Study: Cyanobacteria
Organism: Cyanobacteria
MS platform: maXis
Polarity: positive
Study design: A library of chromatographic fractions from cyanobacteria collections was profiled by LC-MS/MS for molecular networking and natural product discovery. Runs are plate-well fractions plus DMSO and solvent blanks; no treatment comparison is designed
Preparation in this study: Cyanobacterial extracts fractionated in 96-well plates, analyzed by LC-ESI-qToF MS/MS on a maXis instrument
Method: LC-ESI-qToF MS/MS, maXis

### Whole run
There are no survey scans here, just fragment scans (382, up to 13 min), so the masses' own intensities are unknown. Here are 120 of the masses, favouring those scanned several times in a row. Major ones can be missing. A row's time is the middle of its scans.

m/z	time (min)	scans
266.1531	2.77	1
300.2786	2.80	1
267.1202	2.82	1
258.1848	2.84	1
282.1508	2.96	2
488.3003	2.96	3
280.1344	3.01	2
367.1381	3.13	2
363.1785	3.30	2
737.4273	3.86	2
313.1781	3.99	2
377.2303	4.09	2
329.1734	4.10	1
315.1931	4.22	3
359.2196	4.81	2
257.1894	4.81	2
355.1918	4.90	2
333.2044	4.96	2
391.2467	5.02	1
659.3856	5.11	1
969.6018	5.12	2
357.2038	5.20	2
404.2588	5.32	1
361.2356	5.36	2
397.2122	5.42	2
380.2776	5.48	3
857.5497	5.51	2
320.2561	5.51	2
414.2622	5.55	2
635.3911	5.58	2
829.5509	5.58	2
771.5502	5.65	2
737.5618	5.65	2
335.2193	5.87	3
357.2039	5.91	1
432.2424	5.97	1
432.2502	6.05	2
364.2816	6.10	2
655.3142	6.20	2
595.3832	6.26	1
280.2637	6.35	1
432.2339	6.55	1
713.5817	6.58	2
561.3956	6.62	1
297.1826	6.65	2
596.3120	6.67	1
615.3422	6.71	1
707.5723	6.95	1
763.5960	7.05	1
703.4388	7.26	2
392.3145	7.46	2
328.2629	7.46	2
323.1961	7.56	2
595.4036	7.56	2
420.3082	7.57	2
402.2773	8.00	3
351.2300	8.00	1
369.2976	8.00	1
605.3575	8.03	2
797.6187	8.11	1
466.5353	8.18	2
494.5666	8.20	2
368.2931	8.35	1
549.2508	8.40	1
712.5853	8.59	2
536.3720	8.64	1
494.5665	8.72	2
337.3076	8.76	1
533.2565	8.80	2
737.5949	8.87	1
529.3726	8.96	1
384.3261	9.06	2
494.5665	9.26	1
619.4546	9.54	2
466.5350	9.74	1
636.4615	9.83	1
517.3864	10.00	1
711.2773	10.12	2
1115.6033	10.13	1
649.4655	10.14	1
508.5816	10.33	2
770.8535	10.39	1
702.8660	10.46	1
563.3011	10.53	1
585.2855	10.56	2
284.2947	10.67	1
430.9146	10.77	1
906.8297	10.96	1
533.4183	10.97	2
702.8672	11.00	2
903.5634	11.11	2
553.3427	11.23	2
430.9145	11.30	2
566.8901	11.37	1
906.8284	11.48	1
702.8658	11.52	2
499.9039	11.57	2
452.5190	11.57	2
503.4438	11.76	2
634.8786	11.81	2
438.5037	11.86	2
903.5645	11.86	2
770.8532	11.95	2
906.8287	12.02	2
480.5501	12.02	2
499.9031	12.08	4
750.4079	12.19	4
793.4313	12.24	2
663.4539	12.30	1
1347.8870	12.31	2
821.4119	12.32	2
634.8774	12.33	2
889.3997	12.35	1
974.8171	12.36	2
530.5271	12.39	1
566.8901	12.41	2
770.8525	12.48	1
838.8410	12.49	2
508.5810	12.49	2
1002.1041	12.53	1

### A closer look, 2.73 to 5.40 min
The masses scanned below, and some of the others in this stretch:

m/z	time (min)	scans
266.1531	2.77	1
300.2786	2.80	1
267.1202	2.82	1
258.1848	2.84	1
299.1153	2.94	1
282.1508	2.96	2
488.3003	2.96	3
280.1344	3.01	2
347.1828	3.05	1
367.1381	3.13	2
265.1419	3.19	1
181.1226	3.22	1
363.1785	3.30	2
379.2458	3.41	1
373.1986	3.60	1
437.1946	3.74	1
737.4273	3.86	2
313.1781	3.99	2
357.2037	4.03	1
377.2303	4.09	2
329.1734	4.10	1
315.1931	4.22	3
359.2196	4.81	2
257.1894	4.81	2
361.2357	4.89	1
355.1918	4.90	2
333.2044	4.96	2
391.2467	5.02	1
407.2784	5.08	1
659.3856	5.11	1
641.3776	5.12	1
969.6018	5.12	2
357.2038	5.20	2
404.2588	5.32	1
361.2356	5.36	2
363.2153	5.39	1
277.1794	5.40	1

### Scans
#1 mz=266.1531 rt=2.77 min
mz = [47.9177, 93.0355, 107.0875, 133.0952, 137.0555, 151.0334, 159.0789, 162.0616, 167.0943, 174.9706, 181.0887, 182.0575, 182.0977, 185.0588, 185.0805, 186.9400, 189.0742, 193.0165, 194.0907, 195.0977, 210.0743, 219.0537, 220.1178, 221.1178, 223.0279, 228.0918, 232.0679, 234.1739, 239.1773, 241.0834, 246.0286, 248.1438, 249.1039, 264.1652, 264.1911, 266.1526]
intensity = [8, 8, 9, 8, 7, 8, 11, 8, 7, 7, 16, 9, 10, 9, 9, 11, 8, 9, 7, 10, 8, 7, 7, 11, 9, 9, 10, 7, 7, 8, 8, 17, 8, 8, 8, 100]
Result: Ion formula probably C18H20NO+.

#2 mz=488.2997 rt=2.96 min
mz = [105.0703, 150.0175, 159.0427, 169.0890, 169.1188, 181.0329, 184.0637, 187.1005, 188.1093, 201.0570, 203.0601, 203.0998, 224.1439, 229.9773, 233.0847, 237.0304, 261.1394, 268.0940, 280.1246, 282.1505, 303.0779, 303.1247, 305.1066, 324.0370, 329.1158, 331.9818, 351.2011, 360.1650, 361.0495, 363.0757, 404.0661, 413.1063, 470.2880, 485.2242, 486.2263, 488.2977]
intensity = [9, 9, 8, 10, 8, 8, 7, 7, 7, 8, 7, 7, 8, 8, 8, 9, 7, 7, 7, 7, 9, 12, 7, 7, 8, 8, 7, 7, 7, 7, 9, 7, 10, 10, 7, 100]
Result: Ion formula probably C26H43NNaO6+. A better scan would help confirm this.

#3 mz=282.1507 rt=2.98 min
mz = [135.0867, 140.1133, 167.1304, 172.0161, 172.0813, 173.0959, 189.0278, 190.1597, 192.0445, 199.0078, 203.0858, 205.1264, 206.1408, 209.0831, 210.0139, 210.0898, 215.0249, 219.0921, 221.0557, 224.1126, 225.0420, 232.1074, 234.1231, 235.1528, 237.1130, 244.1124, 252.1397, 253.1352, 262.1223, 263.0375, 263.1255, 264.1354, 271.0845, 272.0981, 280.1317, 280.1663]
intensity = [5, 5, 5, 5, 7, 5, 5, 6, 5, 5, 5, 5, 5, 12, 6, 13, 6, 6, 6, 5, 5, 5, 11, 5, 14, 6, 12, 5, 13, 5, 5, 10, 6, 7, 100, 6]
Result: Ion formula probably C18H20NO2+. A better scan would help confirm this.

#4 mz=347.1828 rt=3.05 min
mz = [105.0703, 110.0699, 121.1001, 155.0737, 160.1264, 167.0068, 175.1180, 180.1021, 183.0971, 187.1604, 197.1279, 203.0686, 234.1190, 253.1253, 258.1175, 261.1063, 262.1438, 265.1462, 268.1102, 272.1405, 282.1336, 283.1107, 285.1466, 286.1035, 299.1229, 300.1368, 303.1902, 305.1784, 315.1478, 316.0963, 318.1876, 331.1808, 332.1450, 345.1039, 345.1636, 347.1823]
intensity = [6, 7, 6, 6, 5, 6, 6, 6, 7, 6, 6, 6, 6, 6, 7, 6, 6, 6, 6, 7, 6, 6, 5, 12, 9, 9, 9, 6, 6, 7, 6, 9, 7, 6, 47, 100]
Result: Ion formula probably C20H27O5+. A better scan would help confirm this.

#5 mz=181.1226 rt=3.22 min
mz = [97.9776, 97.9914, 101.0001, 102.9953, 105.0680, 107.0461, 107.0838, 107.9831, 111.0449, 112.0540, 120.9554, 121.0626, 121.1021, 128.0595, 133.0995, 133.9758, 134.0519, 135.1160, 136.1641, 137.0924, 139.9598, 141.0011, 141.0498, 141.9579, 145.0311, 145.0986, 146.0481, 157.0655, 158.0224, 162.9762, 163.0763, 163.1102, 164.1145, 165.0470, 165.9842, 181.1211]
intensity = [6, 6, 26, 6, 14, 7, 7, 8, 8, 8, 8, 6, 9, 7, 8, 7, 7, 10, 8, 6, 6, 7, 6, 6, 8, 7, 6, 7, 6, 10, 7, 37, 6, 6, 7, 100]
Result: Ion formula C11H17O2+; adduct and structure open.

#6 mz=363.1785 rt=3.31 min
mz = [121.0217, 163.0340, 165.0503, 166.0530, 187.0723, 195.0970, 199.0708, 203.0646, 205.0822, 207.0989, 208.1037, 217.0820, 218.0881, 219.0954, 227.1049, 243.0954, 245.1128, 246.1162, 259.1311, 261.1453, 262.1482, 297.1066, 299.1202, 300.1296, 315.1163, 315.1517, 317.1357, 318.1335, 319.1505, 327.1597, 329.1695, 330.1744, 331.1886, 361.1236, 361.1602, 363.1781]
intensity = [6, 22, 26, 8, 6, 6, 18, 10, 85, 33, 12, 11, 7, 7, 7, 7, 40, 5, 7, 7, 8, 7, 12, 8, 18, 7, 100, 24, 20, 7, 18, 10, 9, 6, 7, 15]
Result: Ion formula probably C18H28NaO6+. Another ion of the same compound would help confirm this. (p = 0.66).
Assigned peaks: 363.1781 C18H28NaO6+ (precursor); 317.1357 C16H22NaO5+ (C2H6O lost); 245.1128 C13H18NaO3+; 217.0820 C11H14NaO3+; 207.0989 C10H16NaO3+; 205.0822 C10H14NaO3+; 199.0708 C11H12NaO2+; 195.0970 C9H16NaO3+; 187.0723 C10H12NaO2+; 165.0503 C7H10NaO3+

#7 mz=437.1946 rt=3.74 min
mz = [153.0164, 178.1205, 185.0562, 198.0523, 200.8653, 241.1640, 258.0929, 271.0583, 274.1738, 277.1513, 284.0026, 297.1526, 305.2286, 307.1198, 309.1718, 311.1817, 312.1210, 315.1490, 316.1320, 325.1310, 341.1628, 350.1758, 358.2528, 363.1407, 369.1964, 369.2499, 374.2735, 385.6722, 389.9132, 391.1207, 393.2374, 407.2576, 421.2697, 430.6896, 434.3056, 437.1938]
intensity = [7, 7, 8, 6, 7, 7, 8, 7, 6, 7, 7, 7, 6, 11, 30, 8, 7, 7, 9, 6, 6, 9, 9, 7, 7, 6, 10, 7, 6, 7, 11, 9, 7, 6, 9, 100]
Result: Ion formula probably C24H30NaO6+. Another ion of the same compound would help confirm this.

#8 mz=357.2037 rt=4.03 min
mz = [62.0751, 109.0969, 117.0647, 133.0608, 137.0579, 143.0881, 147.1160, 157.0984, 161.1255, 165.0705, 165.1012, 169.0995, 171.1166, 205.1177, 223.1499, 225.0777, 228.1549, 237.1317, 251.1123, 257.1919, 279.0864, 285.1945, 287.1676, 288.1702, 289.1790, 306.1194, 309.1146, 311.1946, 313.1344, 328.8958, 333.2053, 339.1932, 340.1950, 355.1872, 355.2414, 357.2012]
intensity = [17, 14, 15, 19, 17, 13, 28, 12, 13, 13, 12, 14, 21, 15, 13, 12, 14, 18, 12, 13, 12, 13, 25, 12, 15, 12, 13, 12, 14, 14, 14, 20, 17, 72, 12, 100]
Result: Ion formula probably C20H30NaO4+. Another ion of the same compound would help confirm this.

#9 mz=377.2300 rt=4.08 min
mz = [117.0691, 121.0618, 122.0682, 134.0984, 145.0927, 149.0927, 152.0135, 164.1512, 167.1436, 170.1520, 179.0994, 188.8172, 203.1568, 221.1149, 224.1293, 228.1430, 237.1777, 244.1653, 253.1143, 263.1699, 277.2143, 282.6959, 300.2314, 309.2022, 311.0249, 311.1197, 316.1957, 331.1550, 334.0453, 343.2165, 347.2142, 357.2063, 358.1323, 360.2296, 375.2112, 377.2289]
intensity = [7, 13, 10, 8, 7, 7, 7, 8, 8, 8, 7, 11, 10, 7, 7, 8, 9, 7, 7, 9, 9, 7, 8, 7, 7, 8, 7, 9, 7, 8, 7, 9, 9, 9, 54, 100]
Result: Ion formula probably C20H34NaO5+.

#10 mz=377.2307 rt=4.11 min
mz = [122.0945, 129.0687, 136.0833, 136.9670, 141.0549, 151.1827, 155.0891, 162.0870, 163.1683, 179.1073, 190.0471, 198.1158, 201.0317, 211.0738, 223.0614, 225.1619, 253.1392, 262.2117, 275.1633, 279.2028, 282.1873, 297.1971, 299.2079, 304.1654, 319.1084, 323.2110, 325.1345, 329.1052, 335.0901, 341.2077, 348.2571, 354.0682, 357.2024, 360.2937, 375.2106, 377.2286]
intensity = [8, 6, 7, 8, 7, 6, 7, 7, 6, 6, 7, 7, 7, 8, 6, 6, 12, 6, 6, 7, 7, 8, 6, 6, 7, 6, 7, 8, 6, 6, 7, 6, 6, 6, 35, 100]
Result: Ion formula probably C20H34NaO5+. A better scan would help confirm this.

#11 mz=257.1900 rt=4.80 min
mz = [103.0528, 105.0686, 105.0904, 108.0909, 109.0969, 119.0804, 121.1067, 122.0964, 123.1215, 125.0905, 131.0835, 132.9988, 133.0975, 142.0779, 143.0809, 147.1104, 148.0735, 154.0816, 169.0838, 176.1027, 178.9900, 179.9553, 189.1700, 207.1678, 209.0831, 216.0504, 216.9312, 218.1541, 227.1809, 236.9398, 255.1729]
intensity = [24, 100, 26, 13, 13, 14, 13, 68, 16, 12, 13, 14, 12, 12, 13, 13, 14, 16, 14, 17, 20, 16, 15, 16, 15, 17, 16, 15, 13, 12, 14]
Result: Ion formula probably C18H25O+. A better scan would help confirm this. Much of the strong signal is not assigned to this ion.

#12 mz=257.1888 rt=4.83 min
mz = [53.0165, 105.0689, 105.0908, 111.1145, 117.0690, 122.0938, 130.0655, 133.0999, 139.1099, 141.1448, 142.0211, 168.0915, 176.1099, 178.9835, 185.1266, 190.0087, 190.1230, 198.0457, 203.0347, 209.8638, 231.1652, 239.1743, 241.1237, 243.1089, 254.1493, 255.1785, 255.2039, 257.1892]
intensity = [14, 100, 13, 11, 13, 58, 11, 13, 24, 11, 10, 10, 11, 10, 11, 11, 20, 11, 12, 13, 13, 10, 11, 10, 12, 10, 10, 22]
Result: Ion formula probably C18H25O+. A better scan would help confirm this. Much of the strong signal is not assigned to this ion.

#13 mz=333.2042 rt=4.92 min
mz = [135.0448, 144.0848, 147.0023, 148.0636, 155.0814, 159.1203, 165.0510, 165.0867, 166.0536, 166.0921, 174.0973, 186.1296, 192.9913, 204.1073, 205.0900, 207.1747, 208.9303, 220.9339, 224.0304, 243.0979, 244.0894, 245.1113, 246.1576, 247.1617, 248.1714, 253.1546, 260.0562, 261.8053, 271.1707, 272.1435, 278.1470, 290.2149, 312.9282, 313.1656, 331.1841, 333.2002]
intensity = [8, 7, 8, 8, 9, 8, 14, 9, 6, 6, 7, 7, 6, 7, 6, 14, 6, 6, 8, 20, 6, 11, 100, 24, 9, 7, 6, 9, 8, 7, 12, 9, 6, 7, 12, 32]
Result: Likely formula C18H30O4 ([M+Na]+, ion C18H30NaO4+). A better scan would help confirm this. (p = 0.80).
Assigned peaks: 333.2002 C18H30NaO4+ (precursor); 207.1747 C14H23O+; 165.0867 C8H14NaO2+; 165.0510 C7H10NaO3+; 135.0448 C8H7O2+

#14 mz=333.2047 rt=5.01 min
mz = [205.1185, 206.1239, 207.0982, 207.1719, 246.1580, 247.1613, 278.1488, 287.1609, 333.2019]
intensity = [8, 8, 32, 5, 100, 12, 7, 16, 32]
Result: Ion formula probably C18H30NaO4+. (p = 0.53).
Ranked candidates for C18H30O4 [M+Na]+: CCC(C)C(=O)CC=CCC1CC1CC(O)C(CC)C(=O)O 0.06; ketomycolic acid type-3 (XIII'), CCC(C)C(=O)CC1CC1CC=CCC(O)C(CC)C(=O)O 0.05; not listed 0.89
Assigned peaks: 333.2019 C18H30NaO4+ (precursor); 287.1609 C16H24NaO3+ (C2H6O lost); 207.0982 C10H16NaO3+; 205.1185 C11H18NaO2+

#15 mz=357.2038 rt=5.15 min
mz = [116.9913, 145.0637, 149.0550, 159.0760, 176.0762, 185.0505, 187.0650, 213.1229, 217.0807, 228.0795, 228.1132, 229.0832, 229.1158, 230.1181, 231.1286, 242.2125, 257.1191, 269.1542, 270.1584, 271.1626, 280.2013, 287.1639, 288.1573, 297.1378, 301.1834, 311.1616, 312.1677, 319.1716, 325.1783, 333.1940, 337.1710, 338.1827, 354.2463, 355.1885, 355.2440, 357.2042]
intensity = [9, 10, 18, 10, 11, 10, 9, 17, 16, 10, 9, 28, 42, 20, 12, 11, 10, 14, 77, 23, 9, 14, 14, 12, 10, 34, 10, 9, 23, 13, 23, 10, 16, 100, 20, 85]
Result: Ion formula probably C20H30NaO4+. A better scan would help confirm this.

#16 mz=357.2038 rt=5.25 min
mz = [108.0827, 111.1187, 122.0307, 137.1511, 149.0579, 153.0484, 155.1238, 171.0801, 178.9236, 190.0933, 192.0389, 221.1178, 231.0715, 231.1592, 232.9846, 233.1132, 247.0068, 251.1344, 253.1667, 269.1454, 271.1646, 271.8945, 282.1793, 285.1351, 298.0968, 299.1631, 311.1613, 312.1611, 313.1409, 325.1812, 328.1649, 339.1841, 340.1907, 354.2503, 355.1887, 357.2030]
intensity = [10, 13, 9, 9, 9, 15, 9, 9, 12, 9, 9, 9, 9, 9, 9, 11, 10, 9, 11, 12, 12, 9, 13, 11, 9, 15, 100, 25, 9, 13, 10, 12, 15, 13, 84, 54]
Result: Ion formula probably C20H30NaO4+. A better scan would help confirm this.

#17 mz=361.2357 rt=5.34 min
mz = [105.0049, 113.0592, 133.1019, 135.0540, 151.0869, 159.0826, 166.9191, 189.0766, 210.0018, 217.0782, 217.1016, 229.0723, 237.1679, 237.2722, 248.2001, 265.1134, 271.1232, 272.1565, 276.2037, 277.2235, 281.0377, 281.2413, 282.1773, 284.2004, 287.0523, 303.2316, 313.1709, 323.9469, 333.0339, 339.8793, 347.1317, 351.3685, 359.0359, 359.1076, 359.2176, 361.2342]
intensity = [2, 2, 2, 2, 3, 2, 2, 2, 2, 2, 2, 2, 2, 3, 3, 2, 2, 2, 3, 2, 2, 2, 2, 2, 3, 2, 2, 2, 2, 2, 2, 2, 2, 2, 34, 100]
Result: Ion formula probably C20H34NaO4+. A better scan would help confirm this.

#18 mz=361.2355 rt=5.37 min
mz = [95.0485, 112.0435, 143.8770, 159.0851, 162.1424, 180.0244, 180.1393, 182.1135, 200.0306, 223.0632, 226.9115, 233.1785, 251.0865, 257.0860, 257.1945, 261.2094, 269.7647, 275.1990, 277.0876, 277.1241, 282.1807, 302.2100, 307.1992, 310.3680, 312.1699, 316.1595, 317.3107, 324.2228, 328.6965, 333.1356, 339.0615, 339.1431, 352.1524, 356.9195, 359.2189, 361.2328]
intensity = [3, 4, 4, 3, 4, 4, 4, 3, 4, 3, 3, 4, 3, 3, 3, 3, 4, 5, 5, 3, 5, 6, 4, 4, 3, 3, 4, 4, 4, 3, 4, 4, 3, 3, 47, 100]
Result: Ion formula probably C20H34NaO4+. A better scan would help confirm this.

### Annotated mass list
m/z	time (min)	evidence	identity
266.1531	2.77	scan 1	tentatively C18H20NO+
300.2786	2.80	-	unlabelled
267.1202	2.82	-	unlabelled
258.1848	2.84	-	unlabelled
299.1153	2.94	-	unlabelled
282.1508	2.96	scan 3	tentatively C18H20NO2+
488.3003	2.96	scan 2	tentatively C26H43NNaO6+
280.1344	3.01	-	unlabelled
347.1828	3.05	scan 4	tentatively C20H27O5+
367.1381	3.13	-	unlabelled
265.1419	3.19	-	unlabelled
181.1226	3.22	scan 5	probably C11H17O2+
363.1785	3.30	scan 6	tentatively C18H28NaO6+
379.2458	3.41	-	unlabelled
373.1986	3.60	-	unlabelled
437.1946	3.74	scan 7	tentatively C24H30NaO6+
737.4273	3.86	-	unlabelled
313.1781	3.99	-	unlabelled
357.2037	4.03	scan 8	tentatively C20H30NaO4+
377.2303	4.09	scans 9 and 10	tentatively C20H34NaO5+
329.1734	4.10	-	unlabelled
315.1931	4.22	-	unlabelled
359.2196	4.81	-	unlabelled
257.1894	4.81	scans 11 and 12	tentatively C18H25O+ (the spectrum may be mixed)
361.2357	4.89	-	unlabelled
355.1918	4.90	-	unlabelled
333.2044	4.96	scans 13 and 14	probably C18H30O4 [M+Na]+
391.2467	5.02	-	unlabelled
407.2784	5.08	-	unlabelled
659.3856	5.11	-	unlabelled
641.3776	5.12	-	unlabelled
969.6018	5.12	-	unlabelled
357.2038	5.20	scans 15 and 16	tentatively C20H30NaO4+
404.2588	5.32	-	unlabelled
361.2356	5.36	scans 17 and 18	tentatively C20H34NaO4+
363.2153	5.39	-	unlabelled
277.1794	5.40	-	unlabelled